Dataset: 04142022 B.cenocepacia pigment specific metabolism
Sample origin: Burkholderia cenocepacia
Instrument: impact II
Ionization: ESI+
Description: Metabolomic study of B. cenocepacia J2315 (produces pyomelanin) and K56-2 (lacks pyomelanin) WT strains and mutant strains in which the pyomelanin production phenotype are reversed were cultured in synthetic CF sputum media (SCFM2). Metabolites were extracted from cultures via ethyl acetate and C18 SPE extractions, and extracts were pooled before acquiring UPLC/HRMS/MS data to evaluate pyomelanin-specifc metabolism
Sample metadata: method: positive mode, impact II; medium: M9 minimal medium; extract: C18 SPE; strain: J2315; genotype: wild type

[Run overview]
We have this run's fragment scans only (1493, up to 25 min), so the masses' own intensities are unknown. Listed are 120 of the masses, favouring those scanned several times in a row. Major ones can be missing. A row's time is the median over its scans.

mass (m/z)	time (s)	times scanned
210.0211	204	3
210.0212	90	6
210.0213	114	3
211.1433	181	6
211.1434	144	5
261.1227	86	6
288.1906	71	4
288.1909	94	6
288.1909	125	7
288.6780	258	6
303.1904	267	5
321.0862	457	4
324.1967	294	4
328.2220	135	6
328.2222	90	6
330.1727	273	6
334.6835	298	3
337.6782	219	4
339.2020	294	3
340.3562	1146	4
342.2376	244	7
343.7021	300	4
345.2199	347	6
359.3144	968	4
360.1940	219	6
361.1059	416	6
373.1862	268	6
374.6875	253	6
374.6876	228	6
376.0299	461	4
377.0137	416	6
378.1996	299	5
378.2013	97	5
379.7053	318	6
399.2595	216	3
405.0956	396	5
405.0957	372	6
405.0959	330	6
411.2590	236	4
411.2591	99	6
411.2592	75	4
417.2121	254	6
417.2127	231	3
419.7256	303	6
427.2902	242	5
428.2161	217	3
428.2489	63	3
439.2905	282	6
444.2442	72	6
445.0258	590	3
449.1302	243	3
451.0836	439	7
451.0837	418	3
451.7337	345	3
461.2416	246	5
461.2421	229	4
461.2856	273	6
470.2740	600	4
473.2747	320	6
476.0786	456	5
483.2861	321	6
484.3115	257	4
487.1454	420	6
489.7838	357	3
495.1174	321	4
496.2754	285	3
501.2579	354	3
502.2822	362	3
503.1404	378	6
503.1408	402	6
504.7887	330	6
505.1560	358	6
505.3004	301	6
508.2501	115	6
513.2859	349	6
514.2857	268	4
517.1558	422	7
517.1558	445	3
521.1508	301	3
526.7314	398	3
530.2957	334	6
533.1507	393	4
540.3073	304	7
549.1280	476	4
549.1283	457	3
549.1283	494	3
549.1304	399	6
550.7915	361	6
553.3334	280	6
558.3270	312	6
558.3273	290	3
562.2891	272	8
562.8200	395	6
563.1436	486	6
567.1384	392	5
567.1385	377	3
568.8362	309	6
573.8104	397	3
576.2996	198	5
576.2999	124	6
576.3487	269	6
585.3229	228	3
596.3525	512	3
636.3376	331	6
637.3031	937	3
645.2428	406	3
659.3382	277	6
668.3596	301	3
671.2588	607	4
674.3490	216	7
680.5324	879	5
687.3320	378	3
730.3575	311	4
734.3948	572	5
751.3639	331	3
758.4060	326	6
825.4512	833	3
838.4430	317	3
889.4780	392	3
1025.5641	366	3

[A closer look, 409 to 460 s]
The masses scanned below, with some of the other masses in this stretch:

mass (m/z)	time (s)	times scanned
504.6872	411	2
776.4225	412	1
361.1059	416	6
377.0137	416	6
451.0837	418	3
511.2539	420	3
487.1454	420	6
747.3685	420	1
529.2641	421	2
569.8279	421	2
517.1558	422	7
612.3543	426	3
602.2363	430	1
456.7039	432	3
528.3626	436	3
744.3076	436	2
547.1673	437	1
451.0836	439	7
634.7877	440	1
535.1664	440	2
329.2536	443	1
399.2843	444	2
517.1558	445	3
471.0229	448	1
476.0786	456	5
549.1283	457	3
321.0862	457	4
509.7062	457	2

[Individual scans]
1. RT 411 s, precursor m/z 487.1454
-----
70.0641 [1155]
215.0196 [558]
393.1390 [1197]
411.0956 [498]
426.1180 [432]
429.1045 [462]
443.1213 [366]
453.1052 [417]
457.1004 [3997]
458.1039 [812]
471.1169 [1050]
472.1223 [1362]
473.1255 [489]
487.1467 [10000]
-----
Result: No formula scored well. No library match.

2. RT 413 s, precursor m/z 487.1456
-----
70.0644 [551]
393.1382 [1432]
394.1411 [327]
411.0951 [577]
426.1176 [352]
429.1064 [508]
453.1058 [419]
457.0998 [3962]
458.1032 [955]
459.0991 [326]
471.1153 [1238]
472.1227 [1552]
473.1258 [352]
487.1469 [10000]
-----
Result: Fragments with one fitting formula: 70.0644 C4H8N+. No formula scored well. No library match.

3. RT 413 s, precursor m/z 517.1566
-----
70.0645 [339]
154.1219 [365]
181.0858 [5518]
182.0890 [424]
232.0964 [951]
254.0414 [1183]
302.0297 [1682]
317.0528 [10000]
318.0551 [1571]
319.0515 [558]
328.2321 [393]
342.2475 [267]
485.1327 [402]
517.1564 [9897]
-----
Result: Ion formula probably C24H29N4O5S2+. (p = 0.77).
Peak assignments:
m/z 181.0858 C10H13O3+
m/z 232.0964 C13H14NO3+
m/z 254.0414 C10H12N3OS2+
m/z 302.0297 C15H12NO2S2+
m/z 317.0528 C16H15NO2S2+•
m/z 517.1564 C24H29N4O5S2+ (precursor)

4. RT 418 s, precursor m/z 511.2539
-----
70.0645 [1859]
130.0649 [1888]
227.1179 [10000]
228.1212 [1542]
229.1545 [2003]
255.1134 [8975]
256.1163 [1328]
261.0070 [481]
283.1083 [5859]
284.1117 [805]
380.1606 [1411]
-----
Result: Likely formula C27H34N4O6 ([M+H]+, ion C27H35N4O6+).

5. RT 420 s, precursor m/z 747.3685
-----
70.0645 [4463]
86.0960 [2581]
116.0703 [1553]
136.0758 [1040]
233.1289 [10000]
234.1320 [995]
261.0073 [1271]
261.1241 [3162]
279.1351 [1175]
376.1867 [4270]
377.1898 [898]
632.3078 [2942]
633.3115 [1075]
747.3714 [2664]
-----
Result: Likely formula C39H50N6O9 ([M+H]+, ion C39H51N6O9+). (p = 0.99). Likely class: Polypeptides.
Peak assignments:
m/z 70.0645 C4H8N+
m/z 86.0960 C5H12N+
m/z 116.0703 C5H10NO2+
m/z 136.0758 C8H10NO+
m/z 261.1241 C17H15N3+•
m/z 747.3714 C39H51N6O9+ (precursor)
Chance of each structure for C39H50N6O9 [M+H]+:
CC(C)CC(NC(=O)C(Cc1ccccc1)NC(=O)C1CCC(=O)N1)C(=O)N1CCCC1C(=O)NC(Cc1ccc(O)cc1)C(=O)N1CCCC1C(=O)O (in silico) (16%)
something else (84%)

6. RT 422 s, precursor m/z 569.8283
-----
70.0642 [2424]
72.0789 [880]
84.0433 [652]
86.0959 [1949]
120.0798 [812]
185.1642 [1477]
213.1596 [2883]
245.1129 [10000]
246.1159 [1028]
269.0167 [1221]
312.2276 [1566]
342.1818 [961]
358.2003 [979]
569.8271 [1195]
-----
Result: Fragments with one fitting formula: 120.0798 C8H10N+, 86.0959 C5H12N+, 70.0642 C4H8N+. No formula scored well. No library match.

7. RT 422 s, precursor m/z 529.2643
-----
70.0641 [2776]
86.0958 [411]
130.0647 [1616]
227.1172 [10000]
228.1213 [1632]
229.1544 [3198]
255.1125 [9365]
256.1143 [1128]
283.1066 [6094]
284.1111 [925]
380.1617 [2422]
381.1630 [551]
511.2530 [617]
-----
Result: Ion formula probably C27H37N4O7+. This ion alone may not settle the call. (p = 0.88).
Peak assignments:
m/z 70.0641 C4H8N+
m/z 86.0958 C5H12N+
m/z 130.0647 C9H8N+
m/z 227.1172 C14H15N2O+
m/z 229.1544 C11H21N2O3+
m/z 255.1125 C15H15N2O2+
m/z 283.1066 C16H15N2O3+
m/z 511.2530 C27H35N4O6+

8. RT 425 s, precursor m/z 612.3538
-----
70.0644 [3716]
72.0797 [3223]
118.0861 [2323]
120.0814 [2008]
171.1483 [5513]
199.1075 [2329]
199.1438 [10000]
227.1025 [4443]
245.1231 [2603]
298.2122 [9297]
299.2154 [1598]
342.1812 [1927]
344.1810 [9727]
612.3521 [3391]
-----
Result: Fragments with one fitting formula: 171.1483 C9H19N2O+, 118.0861 C5H12NO2+, 70.0644 C4H8N+. No formula scored well. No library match.

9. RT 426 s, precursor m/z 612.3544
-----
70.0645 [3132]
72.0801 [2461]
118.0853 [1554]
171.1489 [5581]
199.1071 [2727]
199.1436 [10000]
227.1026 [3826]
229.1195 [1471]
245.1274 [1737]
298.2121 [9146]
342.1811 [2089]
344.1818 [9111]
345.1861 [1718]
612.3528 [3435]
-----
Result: Fragments with one fitting formula: 171.1489 C9H19N2O+, 118.0853 C5H12NO2+, 72.0801 C4H10N+, 70.0645 C4H8N+. No formula scored well. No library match.

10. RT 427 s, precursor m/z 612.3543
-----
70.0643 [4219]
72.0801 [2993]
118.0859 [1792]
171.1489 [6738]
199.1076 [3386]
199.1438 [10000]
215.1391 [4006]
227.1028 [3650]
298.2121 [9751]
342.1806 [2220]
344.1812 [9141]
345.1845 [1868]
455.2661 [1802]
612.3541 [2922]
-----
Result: Fragments with one fitting formula: 171.1489 C9H19N2O+, 118.0859 C5H12NO2+, 72.0801 C4H10N+, 70.0643 C4H8N+. No formula scored well. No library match.

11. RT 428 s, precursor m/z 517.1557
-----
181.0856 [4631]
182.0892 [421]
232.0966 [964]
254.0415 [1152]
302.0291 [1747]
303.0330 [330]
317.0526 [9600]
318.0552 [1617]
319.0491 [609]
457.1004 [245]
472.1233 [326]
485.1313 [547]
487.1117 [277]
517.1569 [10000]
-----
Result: Likely formula C24H28N4O5S2 ([M+H]+, ion C24H29N4O5S2+). (p = 0.70).
Peak assignments:
m/z 181.0856 C10H13O3+
m/z 232.0966 C13H14NO3+
m/z 254.0415 C10H12N3OS2+
m/z 302.0291 C15H12NO2S2+
m/z 319.0491 C13H11N4O4S+
m/z 517.1569 C24H29N4O5S2+ (precursor)

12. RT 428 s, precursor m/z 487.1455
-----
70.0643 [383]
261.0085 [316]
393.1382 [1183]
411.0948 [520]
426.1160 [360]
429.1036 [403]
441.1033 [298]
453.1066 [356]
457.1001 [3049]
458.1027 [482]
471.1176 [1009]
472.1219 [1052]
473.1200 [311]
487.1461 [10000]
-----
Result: Level 4: C20H20FN8O6+.
Peak assignments:
m/z 70.0643 C4H8N+
m/z 411.0948 C17H12FN8O4+
m/z 426.1160 C18H15FN8O4+•
m/z 429.1036 C17H14FN8O5+
m/z 441.1033 C18H14FN8O5+
m/z 453.1066 C19H14FN8O5+
m/z 457.1001 C18H14FN8O6+
m/z 472.1219 C19H17FN8O6+•
m/z 487.1461 C20H20FN8O6+ (precursor)

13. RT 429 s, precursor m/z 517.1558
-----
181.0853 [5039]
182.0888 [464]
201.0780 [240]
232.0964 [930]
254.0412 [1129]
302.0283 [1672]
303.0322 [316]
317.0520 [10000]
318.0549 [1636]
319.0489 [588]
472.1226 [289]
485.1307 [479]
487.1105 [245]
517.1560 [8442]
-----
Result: Likely formula C24H28N4O5S2 ([M+H]+, ion C24H29N4O5S2+). (p = 0.70).
Peak assignments:
m/z 181.0853 C10H13O3+
m/z 232.0964 C13H14NO3+
m/z 254.0412 C10H12N3OS2+
m/z 302.0283 C15H12NO2S2+
m/z 317.0520 C14H13N4OS2+
m/z 319.0489 C13H11N4O4S+
m/z 485.1307 C23H25N4O4S2+
m/z 517.1560 C24H29N4O5S2+ (precursor)

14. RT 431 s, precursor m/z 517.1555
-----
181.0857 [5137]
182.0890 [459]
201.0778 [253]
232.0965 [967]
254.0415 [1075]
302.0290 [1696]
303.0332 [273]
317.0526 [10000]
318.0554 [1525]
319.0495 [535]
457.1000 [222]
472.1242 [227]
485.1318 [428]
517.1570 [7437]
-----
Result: Likely formula C24H28N4O5S2 ([M+H]+, ion C24H29N4O5S2+). (p = 0.70).
Peak assignments:
m/z 181.0857 C10H13O3+
m/z 232.0965 C13H14NO3+
m/z 254.0415 C10H12N3OS2+
m/z 302.0290 C15H12NO2S2+
m/z 317.0526 C16H15NO2S2+•
m/z 517.1570 C24H29N4O5S2+ (precursor)

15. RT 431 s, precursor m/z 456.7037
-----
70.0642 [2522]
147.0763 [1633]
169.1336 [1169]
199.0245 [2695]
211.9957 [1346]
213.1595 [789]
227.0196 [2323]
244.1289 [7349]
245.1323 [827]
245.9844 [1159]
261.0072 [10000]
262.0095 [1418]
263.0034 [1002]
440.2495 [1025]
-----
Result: Fragments with one fitting formula: 147.0763 C5H11N2O3+. No formula scored well. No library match.

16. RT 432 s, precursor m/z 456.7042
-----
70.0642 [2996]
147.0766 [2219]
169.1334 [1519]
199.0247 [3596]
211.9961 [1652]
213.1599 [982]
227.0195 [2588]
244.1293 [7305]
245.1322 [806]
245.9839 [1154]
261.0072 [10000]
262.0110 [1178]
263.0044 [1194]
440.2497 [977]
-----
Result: Fragments with one fitting formula: 169.1334 C9H17N2O+, 70.0642 C4H8N+. No formula scored well. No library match.

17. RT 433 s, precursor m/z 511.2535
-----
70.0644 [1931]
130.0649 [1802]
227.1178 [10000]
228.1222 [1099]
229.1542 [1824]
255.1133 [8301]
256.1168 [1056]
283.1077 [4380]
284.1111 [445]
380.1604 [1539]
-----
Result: Likely formula C27H34N4O6 ([M+H]+, ion C27H35N4O6+). (p = 0.97).
Peak assignments:
m/z 70.0644 C4H8N+
m/z 130.0649 C9H8N+
m/z 227.1178 C14H15N2O+
m/z 229.1542 C11H21N2O3+
m/z 283.1077 C16H15N2O3+

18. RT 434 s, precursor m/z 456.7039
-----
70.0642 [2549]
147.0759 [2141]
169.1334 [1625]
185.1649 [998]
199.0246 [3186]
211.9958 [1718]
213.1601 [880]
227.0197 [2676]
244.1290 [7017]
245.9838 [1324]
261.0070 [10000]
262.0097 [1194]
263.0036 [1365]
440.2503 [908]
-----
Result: Fragments with one fitting formula: 169.1334 C9H17N2O+, 147.0759 C5H11N2O3+, 70.0642 C4H8N+. No formula scored well. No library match.

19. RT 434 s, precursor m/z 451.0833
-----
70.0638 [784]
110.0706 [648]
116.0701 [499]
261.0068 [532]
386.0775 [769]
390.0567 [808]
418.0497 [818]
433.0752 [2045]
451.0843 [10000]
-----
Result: Fragments with one fitting formula: 116.0701 C5H10NO2+, 110.0706 C5H8N3+. No formula scored well. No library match.

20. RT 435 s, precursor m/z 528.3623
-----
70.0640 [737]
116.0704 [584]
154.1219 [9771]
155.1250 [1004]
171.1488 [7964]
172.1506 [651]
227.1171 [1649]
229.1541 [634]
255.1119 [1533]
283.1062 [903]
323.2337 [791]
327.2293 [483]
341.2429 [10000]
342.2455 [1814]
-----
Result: Fragments with one fitting formula: 171.1488 C9H19N2O+, 154.1219 C9H16NO+, 116.0704 C5H10NO2+. Tentative formulas, best first: C27H50N3O7+, score 0.20. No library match.

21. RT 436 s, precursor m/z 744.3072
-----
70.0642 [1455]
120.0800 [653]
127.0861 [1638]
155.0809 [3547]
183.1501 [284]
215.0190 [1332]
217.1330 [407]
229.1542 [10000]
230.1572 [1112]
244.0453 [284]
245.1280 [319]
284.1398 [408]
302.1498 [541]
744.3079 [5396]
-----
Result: Fragments with one fitting formula: 155.0809 C7H11N2O2+, 127.0861 C6H11N2O+, 120.0800 C8H10N+, 70.0642 C4H8N+. No formula scored well. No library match.

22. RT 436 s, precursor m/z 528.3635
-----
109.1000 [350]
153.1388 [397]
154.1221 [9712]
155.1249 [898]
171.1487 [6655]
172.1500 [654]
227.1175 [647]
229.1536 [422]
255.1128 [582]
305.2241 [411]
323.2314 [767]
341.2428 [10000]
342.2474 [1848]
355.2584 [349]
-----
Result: Fragments with one fitting formula: 171.1487 C9H19N2O+, 154.1221 C9H16NO+. No formula scored well. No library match.

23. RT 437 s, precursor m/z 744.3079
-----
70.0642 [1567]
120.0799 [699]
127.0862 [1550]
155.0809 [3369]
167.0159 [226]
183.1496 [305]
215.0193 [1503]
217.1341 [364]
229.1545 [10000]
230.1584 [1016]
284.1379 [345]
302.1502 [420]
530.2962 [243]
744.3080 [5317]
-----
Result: Fragments with one fitting formula: 155.0809 C7H11N2O2+, 127.0862 C6H11N2O+, 120.0799 C8H10N+, 70.0642 C4H8N+. No formula scored well. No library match.

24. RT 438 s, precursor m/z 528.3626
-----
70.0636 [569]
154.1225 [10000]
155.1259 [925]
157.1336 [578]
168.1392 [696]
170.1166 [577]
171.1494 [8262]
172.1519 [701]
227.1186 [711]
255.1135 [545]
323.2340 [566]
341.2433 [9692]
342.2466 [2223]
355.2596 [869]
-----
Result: Fragments with one fitting formula: 157.1336 C8H17N2O+, 154.1225 C9H16NO+. No formula scored well. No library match.

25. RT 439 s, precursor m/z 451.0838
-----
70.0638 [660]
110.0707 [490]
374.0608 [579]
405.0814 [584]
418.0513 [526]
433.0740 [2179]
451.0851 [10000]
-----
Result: Losses from the precursor: H2O to 433.0740. Fragments with one fitting formula: 110.0707 C5H8N3+. No formula scored well. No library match.

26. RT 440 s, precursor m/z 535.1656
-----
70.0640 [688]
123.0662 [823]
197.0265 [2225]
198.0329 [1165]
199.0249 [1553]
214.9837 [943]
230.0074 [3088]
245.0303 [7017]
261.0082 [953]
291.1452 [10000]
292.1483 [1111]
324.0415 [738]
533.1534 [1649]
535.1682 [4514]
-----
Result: Ion formula probably C24H31N4O6S2+. This ion alone may not settle the call. (p = 0.71).
Peak assignments:
m/z 70.0640 C4H8N+
m/z 123.0662 C5H7N4+
m/z 197.0265 C9H9O3S+
m/z 324.0415 C16H10N3O3S+
m/z 535.1682 C24H31N4O6S2+ (precursor)

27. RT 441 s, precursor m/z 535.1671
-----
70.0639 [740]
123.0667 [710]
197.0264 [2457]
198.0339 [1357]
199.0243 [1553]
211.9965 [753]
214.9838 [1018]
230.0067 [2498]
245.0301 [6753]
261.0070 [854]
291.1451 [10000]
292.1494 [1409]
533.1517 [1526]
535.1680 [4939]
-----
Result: Ion formula probably C24H31N4O6S2+. This ion alone may not settle the call. (p = 0.65).
Peak assignments:
m/z 70.0639 C4H8N+
m/z 123.0667 C5H7N4+
m/z 197.0264 C9H9O3S+
m/z 535.1680 C24H31N4O6S2+ (precursor)

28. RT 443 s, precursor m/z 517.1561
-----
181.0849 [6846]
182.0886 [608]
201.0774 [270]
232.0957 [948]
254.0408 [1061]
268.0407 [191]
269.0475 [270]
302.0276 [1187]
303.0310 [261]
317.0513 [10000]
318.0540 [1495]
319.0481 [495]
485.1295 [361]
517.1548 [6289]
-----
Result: Likely formula C24H28N4O5S2 ([M+H]+, ion C24H29N4O5S2+). (p = 0.70).
Peak assignments:
m/z 181.0849 C10H13O3+
m/z 232.0957 C13H14NO3+
m/z 254.0408 C10H12N3OS2+
m/z 317.0513 C14H13N4OS2+
m/z 319.0481 C13H11N4O4S+
m/z 517.1548 C24H29N4O5S2+ (precursor)

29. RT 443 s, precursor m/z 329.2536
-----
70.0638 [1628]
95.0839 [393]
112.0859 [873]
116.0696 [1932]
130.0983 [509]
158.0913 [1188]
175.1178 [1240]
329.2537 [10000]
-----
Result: Likely formula C16H32N4O3 ([M+H]+, ion C16H33N4O3+). (p = 0.99). Likely class: Carboxylic acids and derivatives.
Peak assignments:
m/z 112.0859 C5H10N3+
m/z 116.0696 C5H10NO2+
m/z 158.0913 C6H12N3O2+
m/z 175.1178 C6H15N4O2+
m/z 329.2537 C16H33N4O3+ (precursor)

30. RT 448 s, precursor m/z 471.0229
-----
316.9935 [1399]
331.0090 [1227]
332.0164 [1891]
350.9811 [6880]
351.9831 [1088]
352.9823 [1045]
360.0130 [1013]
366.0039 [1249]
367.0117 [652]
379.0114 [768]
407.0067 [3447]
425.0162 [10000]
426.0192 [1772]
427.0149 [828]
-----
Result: Losses from the precursor: CH2O2 to 425.0162, CH2O2 + H2O to 407.0067. No formula scored well. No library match.

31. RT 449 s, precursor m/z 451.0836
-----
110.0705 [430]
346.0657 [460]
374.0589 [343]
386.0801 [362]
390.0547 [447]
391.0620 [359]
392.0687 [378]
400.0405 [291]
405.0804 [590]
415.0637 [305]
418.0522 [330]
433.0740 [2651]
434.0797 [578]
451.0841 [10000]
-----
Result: Formula only (level 4): C14H14ClF3N8O4, [M+H]+.
Peak assignments:
m/z 110.0705 C5H8N3+
m/z 374.0589 C12H10ClF3N8O+•
m/z 386.0801 C13H11F3N7O4+
m/z 391.0620 C12H11ClF3N8O2+
m/z 392.0687 C12H12ClF3N8O2+•
m/z 400.0405 C13H8ClF3N8O2+•
m/z 415.0637 C14H11ClF3N8O2+
m/z 433.0740 C14H13ClF3N8O3+
m/z 451.0841 C14H15ClF3N8O4+ (precursor)

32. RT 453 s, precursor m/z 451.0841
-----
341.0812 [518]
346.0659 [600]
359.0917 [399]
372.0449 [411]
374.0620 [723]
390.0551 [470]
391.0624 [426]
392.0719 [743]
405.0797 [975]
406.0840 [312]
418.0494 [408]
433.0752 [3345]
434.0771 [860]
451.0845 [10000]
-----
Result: Losses from the precursor: CH2O2 to 405.0797, C2H4O2 to 391.0624. Tentative formulas, best first: C25H15N4O3S+, score 0.14; C19H14F3N4O6+, score 0.09. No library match.

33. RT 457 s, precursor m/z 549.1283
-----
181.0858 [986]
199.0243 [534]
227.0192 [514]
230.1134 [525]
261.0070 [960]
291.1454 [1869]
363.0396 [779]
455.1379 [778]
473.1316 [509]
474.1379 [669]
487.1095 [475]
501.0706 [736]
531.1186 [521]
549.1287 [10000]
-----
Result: Level 4: C18H19F3N8O9 | [M+H]+.
Peak assignments:
m/z 474.1379 C16H20F2N8O7+•
m/z 487.1095 C16H17F2N8O8+
m/z 501.0706 C16H12F3N8O8+
m/z 531.1186 C18H18F3N8O8+
m/z 549.1287 C18H20F3N8O9+ (precursor)

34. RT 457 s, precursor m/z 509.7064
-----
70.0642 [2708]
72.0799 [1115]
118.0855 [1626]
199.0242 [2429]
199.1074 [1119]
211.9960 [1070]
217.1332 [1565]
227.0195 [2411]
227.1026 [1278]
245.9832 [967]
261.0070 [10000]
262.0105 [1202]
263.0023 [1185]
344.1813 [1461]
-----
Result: Fragments with one fitting formula: 118.0855 C5H12NO2+, 72.0799 C4H10N+, 70.0642 C4H8N+. No formula scored well. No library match.

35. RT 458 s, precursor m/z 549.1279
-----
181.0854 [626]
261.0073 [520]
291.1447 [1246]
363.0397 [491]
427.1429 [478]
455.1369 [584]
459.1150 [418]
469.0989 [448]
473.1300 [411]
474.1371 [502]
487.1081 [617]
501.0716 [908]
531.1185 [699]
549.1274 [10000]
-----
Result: Losses from the precursor: H2O to 531.1185. No formula scored well. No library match.

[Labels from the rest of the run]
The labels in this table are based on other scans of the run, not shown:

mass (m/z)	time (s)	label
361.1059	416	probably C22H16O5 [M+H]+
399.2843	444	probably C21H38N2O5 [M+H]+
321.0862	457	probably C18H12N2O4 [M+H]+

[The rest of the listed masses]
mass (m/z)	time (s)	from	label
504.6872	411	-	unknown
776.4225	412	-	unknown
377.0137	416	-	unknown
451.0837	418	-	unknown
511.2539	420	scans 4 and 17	probably C27H34N4O6 [M+H]+
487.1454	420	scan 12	C20H20FN8O6+
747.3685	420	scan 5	probably C39H50N6O9 [M+H]+
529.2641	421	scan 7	tentatively C27H37N4O7+
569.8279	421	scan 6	unknown
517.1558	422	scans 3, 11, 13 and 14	probably C24H28N4O5S2 [M+H]+
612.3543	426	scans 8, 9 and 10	unknown
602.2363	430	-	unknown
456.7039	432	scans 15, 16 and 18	unknown
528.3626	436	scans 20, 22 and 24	unknown
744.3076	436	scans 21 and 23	unknown
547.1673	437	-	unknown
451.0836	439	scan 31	probably C14H14ClF3N8O4 [M+H]+
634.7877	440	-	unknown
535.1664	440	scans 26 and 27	tentatively C24H31N4O6S2+
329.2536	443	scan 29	probably C16H32N4O3 [M+H]+
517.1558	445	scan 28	probably C24H28N4O5S2 [M+H]+
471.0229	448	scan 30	unknown
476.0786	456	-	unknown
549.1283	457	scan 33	probably C18H19F3N8O9 [M+H]+
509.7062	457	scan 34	unknown